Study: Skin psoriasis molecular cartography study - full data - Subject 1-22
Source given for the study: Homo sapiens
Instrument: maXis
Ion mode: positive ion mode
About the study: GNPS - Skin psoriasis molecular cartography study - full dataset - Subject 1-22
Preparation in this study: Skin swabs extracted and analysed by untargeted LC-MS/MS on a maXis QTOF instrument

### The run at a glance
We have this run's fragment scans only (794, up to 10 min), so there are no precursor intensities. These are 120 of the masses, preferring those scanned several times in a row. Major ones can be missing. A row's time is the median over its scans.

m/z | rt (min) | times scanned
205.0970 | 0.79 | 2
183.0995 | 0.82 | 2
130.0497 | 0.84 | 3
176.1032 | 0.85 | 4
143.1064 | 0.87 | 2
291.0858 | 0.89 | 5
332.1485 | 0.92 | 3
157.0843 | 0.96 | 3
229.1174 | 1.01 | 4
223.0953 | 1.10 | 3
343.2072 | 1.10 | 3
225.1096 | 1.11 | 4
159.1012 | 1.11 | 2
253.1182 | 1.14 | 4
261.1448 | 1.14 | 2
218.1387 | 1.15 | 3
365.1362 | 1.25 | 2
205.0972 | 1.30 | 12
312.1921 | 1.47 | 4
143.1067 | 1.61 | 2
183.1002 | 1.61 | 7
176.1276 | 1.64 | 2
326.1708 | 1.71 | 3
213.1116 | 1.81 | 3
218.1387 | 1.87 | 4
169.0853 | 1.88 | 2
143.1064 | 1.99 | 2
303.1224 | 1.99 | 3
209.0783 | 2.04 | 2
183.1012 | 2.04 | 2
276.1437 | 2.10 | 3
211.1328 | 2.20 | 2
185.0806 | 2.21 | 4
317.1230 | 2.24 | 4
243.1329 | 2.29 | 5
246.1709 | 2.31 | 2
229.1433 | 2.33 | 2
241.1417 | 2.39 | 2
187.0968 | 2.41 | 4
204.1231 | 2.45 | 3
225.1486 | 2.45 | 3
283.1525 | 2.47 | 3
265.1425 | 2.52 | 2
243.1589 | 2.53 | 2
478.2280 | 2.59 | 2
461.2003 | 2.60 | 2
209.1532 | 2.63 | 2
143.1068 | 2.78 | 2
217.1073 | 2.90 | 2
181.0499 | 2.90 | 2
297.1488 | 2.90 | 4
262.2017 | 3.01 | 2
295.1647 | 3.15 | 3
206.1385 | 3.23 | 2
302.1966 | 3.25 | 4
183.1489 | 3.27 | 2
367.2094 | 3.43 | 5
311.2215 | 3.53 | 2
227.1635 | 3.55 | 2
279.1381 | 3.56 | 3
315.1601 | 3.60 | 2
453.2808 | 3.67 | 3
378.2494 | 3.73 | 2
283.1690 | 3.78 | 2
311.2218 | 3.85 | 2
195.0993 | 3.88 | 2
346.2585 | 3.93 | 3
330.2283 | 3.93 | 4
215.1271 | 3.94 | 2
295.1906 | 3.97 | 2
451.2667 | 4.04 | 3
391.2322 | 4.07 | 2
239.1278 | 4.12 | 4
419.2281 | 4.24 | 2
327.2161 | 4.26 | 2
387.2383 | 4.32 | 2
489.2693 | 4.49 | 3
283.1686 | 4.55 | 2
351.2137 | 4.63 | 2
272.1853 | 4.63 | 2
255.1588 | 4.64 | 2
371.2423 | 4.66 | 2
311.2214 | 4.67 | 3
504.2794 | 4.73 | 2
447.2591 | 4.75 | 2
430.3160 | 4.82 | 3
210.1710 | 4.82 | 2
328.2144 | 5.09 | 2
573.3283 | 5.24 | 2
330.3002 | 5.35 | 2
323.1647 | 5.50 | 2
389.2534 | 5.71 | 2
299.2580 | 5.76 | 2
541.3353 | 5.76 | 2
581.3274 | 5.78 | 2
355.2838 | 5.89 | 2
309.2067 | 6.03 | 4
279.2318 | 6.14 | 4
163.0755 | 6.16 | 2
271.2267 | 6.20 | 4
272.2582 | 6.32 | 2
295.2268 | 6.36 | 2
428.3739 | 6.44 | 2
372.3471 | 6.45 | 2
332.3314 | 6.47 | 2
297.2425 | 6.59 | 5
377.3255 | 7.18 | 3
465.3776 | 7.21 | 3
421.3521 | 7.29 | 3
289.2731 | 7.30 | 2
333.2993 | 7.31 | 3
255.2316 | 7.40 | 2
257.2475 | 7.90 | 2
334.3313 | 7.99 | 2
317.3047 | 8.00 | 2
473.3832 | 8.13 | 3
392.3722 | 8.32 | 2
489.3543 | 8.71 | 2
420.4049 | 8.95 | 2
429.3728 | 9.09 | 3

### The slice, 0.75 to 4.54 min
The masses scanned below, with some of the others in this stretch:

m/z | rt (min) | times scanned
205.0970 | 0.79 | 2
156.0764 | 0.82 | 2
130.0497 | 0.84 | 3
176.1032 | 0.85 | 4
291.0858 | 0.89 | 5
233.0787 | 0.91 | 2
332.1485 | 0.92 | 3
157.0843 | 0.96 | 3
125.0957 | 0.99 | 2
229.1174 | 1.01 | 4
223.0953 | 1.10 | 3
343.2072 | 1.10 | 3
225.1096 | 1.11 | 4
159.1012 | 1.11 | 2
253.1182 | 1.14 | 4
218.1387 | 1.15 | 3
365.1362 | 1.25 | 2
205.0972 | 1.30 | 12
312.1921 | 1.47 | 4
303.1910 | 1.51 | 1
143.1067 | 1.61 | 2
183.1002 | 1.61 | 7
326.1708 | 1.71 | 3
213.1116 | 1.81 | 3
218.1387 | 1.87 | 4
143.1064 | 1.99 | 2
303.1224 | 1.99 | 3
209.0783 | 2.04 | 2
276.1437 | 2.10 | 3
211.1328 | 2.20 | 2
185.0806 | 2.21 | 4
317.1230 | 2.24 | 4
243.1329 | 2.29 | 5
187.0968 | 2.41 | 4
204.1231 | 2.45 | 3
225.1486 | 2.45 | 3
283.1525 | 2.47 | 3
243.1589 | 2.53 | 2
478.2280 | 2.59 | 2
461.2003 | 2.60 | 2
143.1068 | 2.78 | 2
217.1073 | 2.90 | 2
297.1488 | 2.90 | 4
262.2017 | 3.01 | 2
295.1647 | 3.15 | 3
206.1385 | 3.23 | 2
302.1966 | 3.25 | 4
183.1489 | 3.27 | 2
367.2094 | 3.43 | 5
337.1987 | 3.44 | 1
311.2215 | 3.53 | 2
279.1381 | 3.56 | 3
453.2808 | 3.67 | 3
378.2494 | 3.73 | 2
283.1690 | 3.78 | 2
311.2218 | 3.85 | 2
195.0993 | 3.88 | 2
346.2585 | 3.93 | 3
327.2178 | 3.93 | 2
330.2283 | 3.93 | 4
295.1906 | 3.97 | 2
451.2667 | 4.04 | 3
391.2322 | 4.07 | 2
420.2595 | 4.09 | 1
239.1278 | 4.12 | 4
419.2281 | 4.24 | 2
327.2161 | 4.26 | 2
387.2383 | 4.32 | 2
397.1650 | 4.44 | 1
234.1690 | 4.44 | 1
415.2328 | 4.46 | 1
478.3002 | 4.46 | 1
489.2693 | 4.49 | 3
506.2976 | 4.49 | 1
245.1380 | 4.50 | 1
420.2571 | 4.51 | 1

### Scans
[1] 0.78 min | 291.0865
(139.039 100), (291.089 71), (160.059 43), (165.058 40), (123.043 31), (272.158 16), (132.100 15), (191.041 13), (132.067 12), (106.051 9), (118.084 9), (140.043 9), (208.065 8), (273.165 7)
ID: No confident match or formula.

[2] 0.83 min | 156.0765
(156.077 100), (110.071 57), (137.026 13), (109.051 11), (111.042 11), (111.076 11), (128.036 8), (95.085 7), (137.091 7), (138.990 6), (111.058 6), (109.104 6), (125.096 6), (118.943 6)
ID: Ion C6H10N3O2+, likely [M+H]+ of C6H9N3O2; structure open.

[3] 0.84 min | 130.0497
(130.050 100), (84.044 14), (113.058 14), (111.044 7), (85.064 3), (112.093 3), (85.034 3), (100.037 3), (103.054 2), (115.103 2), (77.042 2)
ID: Ion C5H8NO3+, likely [M+H]+ of C5H7NO3; structure open.

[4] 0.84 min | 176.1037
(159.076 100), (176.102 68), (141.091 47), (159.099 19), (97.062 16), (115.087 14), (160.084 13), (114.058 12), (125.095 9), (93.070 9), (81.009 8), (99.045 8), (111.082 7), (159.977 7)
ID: [M+H]+ of C6H13N3O3; best candidate, uncertain: Citrulline, NC(=O)NCCCC(N)C(=O)O. Class: Carboxylic acids and derivatives.
Chance of each structure for C6H13N3O3 [M+H]+:
Citrulline, NC(=O)NCCCC(N)C(=O)O 0.68
something else 0.32
Peak assignments:
81.009 = C3HN2O+
115.087 = C5H11N2O+ loss of CH3NO2
159.076 = C6H11N2O3+ loss of NH3
176.102 = C6H14N3O3+ precursor

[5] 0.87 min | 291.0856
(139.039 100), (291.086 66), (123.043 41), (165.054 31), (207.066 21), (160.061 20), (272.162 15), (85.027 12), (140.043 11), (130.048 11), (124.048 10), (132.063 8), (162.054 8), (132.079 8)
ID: Tentatively epicatechin, Oc1cc(O)c2c(c1)OC(c1ccc(O)c(O)c1)C(O)C2 or a related isomer (C15H14O6, [M+H]+). Class: Flavonoids.
Chance of each structure for C15H14O6 [M+H]+:
epicatechin, Oc1cc(O)c2c(c1)OC(c1ccc(O)c(O)c1)C(O)C2 0.11
something else 0.89
Peak assignments:
85.027 = C4H5O2+
123.043 = C7H7O2+
139.039 = C7H7O3+
165.054 = C9H9O3+
207.066 = C11H11O4+ loss of C4H4O2
291.086 = C15H15O6+ precursor

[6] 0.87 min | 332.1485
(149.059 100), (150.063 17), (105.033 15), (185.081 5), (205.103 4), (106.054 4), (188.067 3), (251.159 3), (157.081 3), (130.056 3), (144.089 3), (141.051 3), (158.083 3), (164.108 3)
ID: [M+NH4]+ of C18H18O5, probably Diethylene glycol dibenzoate, O=C(OCCOCCOC(=O)c1ccccc1)c1ccccc1. This scan alone may not settle the call.
Chance of each structure for C18H18O5 [M+NH4]+:
Diethylene glycol dibenzoate, O=C(OCCOCCOC(=O)c1ccccc1)c1ccccc1 0.73
something else 0.27
Peak assignments:
105.033 = C7H5O+ benzoyl
149.059 = C9H9O2+ (*CCOC(=O)c1ccccc1)
185.081 = C9H13O4+

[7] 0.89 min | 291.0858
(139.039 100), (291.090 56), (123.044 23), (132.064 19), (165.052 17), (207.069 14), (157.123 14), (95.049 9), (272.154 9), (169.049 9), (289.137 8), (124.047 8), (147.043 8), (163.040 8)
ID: Small ions: 139.039 C7H7O3+, 132.064 C5H10NO3+. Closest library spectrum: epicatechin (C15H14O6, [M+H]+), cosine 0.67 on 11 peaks; too weak to name it.

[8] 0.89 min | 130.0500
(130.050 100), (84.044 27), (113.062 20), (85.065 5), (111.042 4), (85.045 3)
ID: Best ion formula, uncertain: C5H8NO3+.

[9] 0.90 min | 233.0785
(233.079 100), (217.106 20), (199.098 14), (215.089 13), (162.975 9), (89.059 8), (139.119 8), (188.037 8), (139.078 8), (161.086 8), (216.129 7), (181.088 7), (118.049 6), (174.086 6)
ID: Small ions: 89.059 C4H9O2+.

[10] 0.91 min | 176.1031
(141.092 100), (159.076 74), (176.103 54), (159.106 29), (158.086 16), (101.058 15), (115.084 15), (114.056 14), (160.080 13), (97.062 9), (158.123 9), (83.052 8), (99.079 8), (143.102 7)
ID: Ion C6H14N3O3+, likely [M+H]+ of C6H13N3O3; structure open.

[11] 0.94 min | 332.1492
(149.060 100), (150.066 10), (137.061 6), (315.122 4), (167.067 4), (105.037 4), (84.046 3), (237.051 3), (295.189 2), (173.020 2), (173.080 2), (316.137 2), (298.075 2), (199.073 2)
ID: Best ion formula, uncertain: C18H22NO5+. This scan alone may not settle the call.
Chance of each structure for C18H18O5 [M+NH4]+:
Diethylene glycol dibenzoate, O=C(OCCOCCOC(=O)c1ccccc1)c1ccccc1 0.27
something else 0.73
Peak assignments:
149.060 = C9H9O2+
150.066 = C9H10O2+•
315.122 = C18H19O5+ loss of NH3

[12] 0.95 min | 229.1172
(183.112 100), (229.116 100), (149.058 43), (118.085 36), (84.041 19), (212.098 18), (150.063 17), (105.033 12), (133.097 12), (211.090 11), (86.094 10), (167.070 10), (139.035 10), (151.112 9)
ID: Neutral losses: CH2O2 to 183.112. Small ions: 133.097 C5H13N2O2+, 118.085 C5H12NO2+.

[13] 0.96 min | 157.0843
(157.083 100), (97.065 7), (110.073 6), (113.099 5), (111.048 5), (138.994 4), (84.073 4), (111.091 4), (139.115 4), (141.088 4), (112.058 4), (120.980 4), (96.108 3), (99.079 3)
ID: Best ion formula, uncertain: C6H14NaO3+. This scan alone may not settle the call.

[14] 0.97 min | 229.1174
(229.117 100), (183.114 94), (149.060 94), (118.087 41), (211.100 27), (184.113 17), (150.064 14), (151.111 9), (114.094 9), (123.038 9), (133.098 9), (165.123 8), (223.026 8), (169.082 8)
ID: Best ion formula, uncertain: C10H17N2O4+.
Peak assignments:
133.098 = C5H13N2O2+ loss of C5H4O2
149.060 = C9H9O2+
183.114 = C9H15N2O2+ loss of CH2O2
229.117 = C10H17N2O4+ precursor

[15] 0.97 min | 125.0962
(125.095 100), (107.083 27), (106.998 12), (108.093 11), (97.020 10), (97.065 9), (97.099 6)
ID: Ion C8H13O+, likely [M+H]+ of C8H12O; structure open.

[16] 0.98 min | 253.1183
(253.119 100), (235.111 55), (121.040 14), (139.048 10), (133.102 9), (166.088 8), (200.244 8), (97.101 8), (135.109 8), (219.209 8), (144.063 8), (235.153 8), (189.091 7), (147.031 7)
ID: Best ion formula, uncertain: C12H17N2O4+. This scan alone may not settle the call.

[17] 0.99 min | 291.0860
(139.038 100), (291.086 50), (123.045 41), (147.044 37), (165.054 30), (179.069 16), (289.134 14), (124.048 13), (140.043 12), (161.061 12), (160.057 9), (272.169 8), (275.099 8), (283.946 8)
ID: Tentatively epicatechin, Oc1cc(O)c2c(c1)OC(c1ccc(O)c(O)c1)C(O)C2 or a related isomer (C15H14O6, [M+H]+). Class: Flavonoids.
Chance of each structure for C15H14O6 [M+H]+:
epicatechin, Oc1cc(O)c2c(c1)OC(c1ccc(O)c(O)c1)C(O)C2 0.34
2-(2,3-dihydroxyphenyl)-3,4-dihydro-2H-chromene-3,5,7-triol, Oc1cc(O)c2c(c1)OC(c1cccc(O)c1O)C(O)C2 0.04
something else 0.62
Peak assignments:
123.045 = C7H7O2+
139.038 = C7H7O3+
147.044 = C9H7O2+
161.061 = C10H9O2+
165.054 = C9H9O3+
291.086 = C15H15O6+ precursor

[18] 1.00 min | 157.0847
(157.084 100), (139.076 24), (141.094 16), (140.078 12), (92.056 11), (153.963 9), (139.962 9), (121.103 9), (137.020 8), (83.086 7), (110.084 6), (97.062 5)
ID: Best ion formula, uncertain: C8H13O3+. This scan alone may not settle the call.

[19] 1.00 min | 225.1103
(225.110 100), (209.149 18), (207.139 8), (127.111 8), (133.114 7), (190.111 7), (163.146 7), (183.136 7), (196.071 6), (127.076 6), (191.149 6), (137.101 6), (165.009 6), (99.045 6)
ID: Best ion formula, uncertain: C12H17O4+. This scan alone may not settle the call.

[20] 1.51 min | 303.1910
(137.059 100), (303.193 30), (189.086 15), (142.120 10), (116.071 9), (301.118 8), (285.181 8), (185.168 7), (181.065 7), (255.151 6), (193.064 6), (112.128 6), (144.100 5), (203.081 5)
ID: Ranked ion formulas (unconfirmed): C14H27N2O5+ 0.72. Top candidate: [M+H]+ of C14H26N2O5. Under C14H27N2O5+: assigned product ions: 285.181 C14H25N2O4+, 189.086 C7H13N2O4+, 137.059 C8H9O2+, 116.071 C5H10NO2+.

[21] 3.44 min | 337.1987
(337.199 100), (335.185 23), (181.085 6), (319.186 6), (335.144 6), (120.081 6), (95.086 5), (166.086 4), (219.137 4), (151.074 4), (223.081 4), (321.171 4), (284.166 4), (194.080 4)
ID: Neutral losses: H2O to 319.186. Small ions: 120.081 C8H10N+, 95.086 C7H11+.

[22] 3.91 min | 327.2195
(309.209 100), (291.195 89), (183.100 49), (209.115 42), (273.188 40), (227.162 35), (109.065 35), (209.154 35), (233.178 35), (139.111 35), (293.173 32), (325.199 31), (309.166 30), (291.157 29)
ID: Neutral losses: H2O to 309.209, 3 H2O to 273.188.

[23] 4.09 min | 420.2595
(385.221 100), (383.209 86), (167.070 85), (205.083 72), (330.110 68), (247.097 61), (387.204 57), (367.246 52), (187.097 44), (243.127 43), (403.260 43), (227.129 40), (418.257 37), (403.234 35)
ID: Neutral losses: NH3 to 403.234, H2O + NH3 to 385.221.

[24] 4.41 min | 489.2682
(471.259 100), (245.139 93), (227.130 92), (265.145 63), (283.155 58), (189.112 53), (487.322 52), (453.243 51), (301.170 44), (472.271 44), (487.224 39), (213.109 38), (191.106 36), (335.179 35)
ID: Best ion formula, uncertain: C24H41O10+. This scan alone may not settle the call.

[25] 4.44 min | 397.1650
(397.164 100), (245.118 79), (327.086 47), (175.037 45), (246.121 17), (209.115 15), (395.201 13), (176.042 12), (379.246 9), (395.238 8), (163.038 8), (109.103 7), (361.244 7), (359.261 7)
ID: Ion C23H25O6+, likely [M+H]+ of C23H24O6; structure open.
Peak assignments:
163.038 = C9H7O3+
245.118 = C15H17O3+
327.086 = C18H15O6+ loss of C5H10
397.164 = C23H25O6+ precursor

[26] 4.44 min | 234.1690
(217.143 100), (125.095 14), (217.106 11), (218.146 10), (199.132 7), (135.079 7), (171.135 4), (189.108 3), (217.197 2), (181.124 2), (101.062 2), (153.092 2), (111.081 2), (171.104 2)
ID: [M+NH4]+ of C11H20O4; best candidate, uncertain: azelaic acid monoethyl ester, CCOC(=O)CCCCCCCC(=O)O. This scan alone may not settle the call.
Chance of each structure for C11H20O4 [M+NH4]+:
azelaic acid monoethyl ester, CCOC(=O)CCCCCCCC(=O)O 0.58
something else 0.42
Peak assignments:
125.095 = C8H13O+
199.132 = C11H19O3+ loss of H2O + NH3
217.143 = C11H21O4+ loss of NH3

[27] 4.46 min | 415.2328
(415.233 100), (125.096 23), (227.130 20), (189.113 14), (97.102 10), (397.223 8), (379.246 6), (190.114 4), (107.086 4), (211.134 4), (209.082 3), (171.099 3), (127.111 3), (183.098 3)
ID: Best ion formula, uncertain: C21H35O8+. Possibly formed in the source.
Peak assignments:
97.102 = C7H13+
107.086 = C8H11+
125.096 = C8H13O+
127.111 = C8H15O+
189.113 = C9H17O4+
209.082 = C11H13O4+
211.134 = C12H19O3+
397.223 = C21H33O7+ loss of H2O
415.233 = C21H35O8+ precursor

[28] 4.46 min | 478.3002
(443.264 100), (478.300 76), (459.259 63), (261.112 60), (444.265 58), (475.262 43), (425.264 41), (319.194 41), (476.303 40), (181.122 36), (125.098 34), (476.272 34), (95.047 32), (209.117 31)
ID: Neutral losses: H2O + NH3 to 443.264. Ranked ion formulas (unconfirmed): C23H44NO9+ 0.09.

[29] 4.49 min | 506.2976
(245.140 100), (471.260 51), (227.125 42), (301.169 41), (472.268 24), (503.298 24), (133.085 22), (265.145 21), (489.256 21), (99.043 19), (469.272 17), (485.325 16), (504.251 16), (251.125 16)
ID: Best ion formula, uncertain: C24H44NO10+. This scan alone may not settle the call.

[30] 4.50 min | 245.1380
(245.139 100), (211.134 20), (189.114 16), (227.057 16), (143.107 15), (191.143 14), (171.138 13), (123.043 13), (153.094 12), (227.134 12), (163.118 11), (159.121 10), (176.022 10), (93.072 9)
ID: Best ion formula, uncertain: C12H21O5+. This scan alone may not settle the call.

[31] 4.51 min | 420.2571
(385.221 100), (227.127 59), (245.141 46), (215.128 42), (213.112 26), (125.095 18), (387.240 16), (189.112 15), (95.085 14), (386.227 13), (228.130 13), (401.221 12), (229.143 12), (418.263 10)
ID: Neutral losses: H2O + NH3 to 385.221. Small ions: 95.085 C7H11+.

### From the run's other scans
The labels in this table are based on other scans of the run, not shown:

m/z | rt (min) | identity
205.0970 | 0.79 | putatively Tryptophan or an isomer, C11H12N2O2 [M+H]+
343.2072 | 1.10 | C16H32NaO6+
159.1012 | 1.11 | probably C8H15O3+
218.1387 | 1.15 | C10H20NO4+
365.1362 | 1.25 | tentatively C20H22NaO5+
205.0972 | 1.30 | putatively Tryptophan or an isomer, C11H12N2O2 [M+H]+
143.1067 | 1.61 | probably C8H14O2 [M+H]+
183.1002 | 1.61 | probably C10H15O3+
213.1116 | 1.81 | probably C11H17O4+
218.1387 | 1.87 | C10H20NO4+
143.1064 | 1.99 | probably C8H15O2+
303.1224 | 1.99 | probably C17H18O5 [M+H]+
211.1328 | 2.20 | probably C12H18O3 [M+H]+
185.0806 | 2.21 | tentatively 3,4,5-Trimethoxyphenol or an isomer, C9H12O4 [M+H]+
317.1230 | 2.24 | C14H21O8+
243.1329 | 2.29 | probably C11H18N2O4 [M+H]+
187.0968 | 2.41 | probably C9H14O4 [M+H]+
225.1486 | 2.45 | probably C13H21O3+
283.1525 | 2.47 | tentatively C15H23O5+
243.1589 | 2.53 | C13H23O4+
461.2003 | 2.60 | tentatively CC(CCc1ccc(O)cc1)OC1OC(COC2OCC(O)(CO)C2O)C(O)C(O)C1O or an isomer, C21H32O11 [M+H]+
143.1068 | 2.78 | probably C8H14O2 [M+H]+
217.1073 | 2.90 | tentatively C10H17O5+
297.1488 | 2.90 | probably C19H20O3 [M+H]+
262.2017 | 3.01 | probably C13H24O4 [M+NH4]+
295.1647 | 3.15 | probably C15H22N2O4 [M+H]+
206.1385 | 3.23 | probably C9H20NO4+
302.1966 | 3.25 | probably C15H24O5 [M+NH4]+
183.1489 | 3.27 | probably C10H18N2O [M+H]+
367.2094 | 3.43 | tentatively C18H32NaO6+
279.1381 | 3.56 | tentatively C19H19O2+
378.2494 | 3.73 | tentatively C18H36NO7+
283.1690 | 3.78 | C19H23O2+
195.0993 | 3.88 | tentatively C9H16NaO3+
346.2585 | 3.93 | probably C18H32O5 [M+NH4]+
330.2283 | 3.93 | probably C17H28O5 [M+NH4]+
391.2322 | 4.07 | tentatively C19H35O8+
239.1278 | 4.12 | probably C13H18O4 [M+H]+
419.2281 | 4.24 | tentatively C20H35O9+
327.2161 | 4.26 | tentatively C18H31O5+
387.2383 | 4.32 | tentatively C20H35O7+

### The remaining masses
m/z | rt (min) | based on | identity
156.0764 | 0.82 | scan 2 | probably C6H9N3O2 [M+H]+
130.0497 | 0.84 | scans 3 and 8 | probably C5H7NO3 [M+H]+
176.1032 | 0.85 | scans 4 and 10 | tentatively Citrulline, C6H13N3O3 [M+H]+
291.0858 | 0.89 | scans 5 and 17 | tentatively epicatechin or an isomer, C15H14O6 [M+H]+
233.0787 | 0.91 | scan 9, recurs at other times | no label (perhaps background, or a peak's tail)
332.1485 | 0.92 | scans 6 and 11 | likely Diethylene glycol dibenzoate, C18H18O5 [M+NH4]+, usually a lab contaminant
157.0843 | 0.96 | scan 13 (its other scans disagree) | tentatively C6H14NaO3+
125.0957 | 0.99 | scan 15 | probably C8H12O [M+H]+
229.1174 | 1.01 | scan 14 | tentatively C10H17N2O4+
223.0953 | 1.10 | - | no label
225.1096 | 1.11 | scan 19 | tentatively C12H17O4+
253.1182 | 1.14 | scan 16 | tentatively C12H17N2O4+
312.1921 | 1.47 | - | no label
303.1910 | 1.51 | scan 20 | no label
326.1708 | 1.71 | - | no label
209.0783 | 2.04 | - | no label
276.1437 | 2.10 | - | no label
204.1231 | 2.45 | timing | probably [M+NH4]+ of the molecule that gives 187.0968 (C9H14O4)
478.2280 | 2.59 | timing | probably [M+NH4]+ of the molecule that gives 461.2003 (C21H32O11)
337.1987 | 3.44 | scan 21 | no label
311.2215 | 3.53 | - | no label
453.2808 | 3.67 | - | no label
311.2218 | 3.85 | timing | probably [M+H-H2O]+ of the molecule that gives 346.2585 (C18H32O5)
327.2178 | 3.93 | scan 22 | no label
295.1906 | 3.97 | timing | probably [M+H-H2O]+ of the molecule that gives 330.2283 (C17H28O5)
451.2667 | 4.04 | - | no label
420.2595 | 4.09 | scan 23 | no label
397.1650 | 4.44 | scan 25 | probably C23H24O6 [M+H]+
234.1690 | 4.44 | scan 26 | tentatively azelaic acid monoethyl ester, C11H20O4 [M+NH4]+
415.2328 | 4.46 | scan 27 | tentatively C21H35O8+
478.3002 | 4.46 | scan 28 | no label
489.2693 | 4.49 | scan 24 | tentatively C24H41O10+
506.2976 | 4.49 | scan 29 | tentatively C24H44NO10+
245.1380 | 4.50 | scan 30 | tentatively C12H21O5+
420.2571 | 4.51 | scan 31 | no label

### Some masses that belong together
- At 2.41 min, 2 masses probably come from one molecule, C9H14O4: 187.0968 [M+H]+ and 204.1231 [M+NH4]+.
- At 2.60 min, 2 masses probably come from one molecule, tentatively CC(CCc1ccc(O)cc1)OC1OC(COC2OCC(O)(CO)C2O)C(O)C(O)C1O or an isomer (C21H32O11): 461.2003 [M+H]+ and 478.2280 [M+NH4]+.
- At 3.93 min, 2 masses probably come from one molecule, C18H32O5: 346.2585 [M+NH4]+ and 311.2218 [M+H-H2O]+.
- At 3.93 min, 2 masses probably come from one molecule, C17H28O5: 330.2283 [M+NH4]+ and 295.1906 [M+H-H2O]+.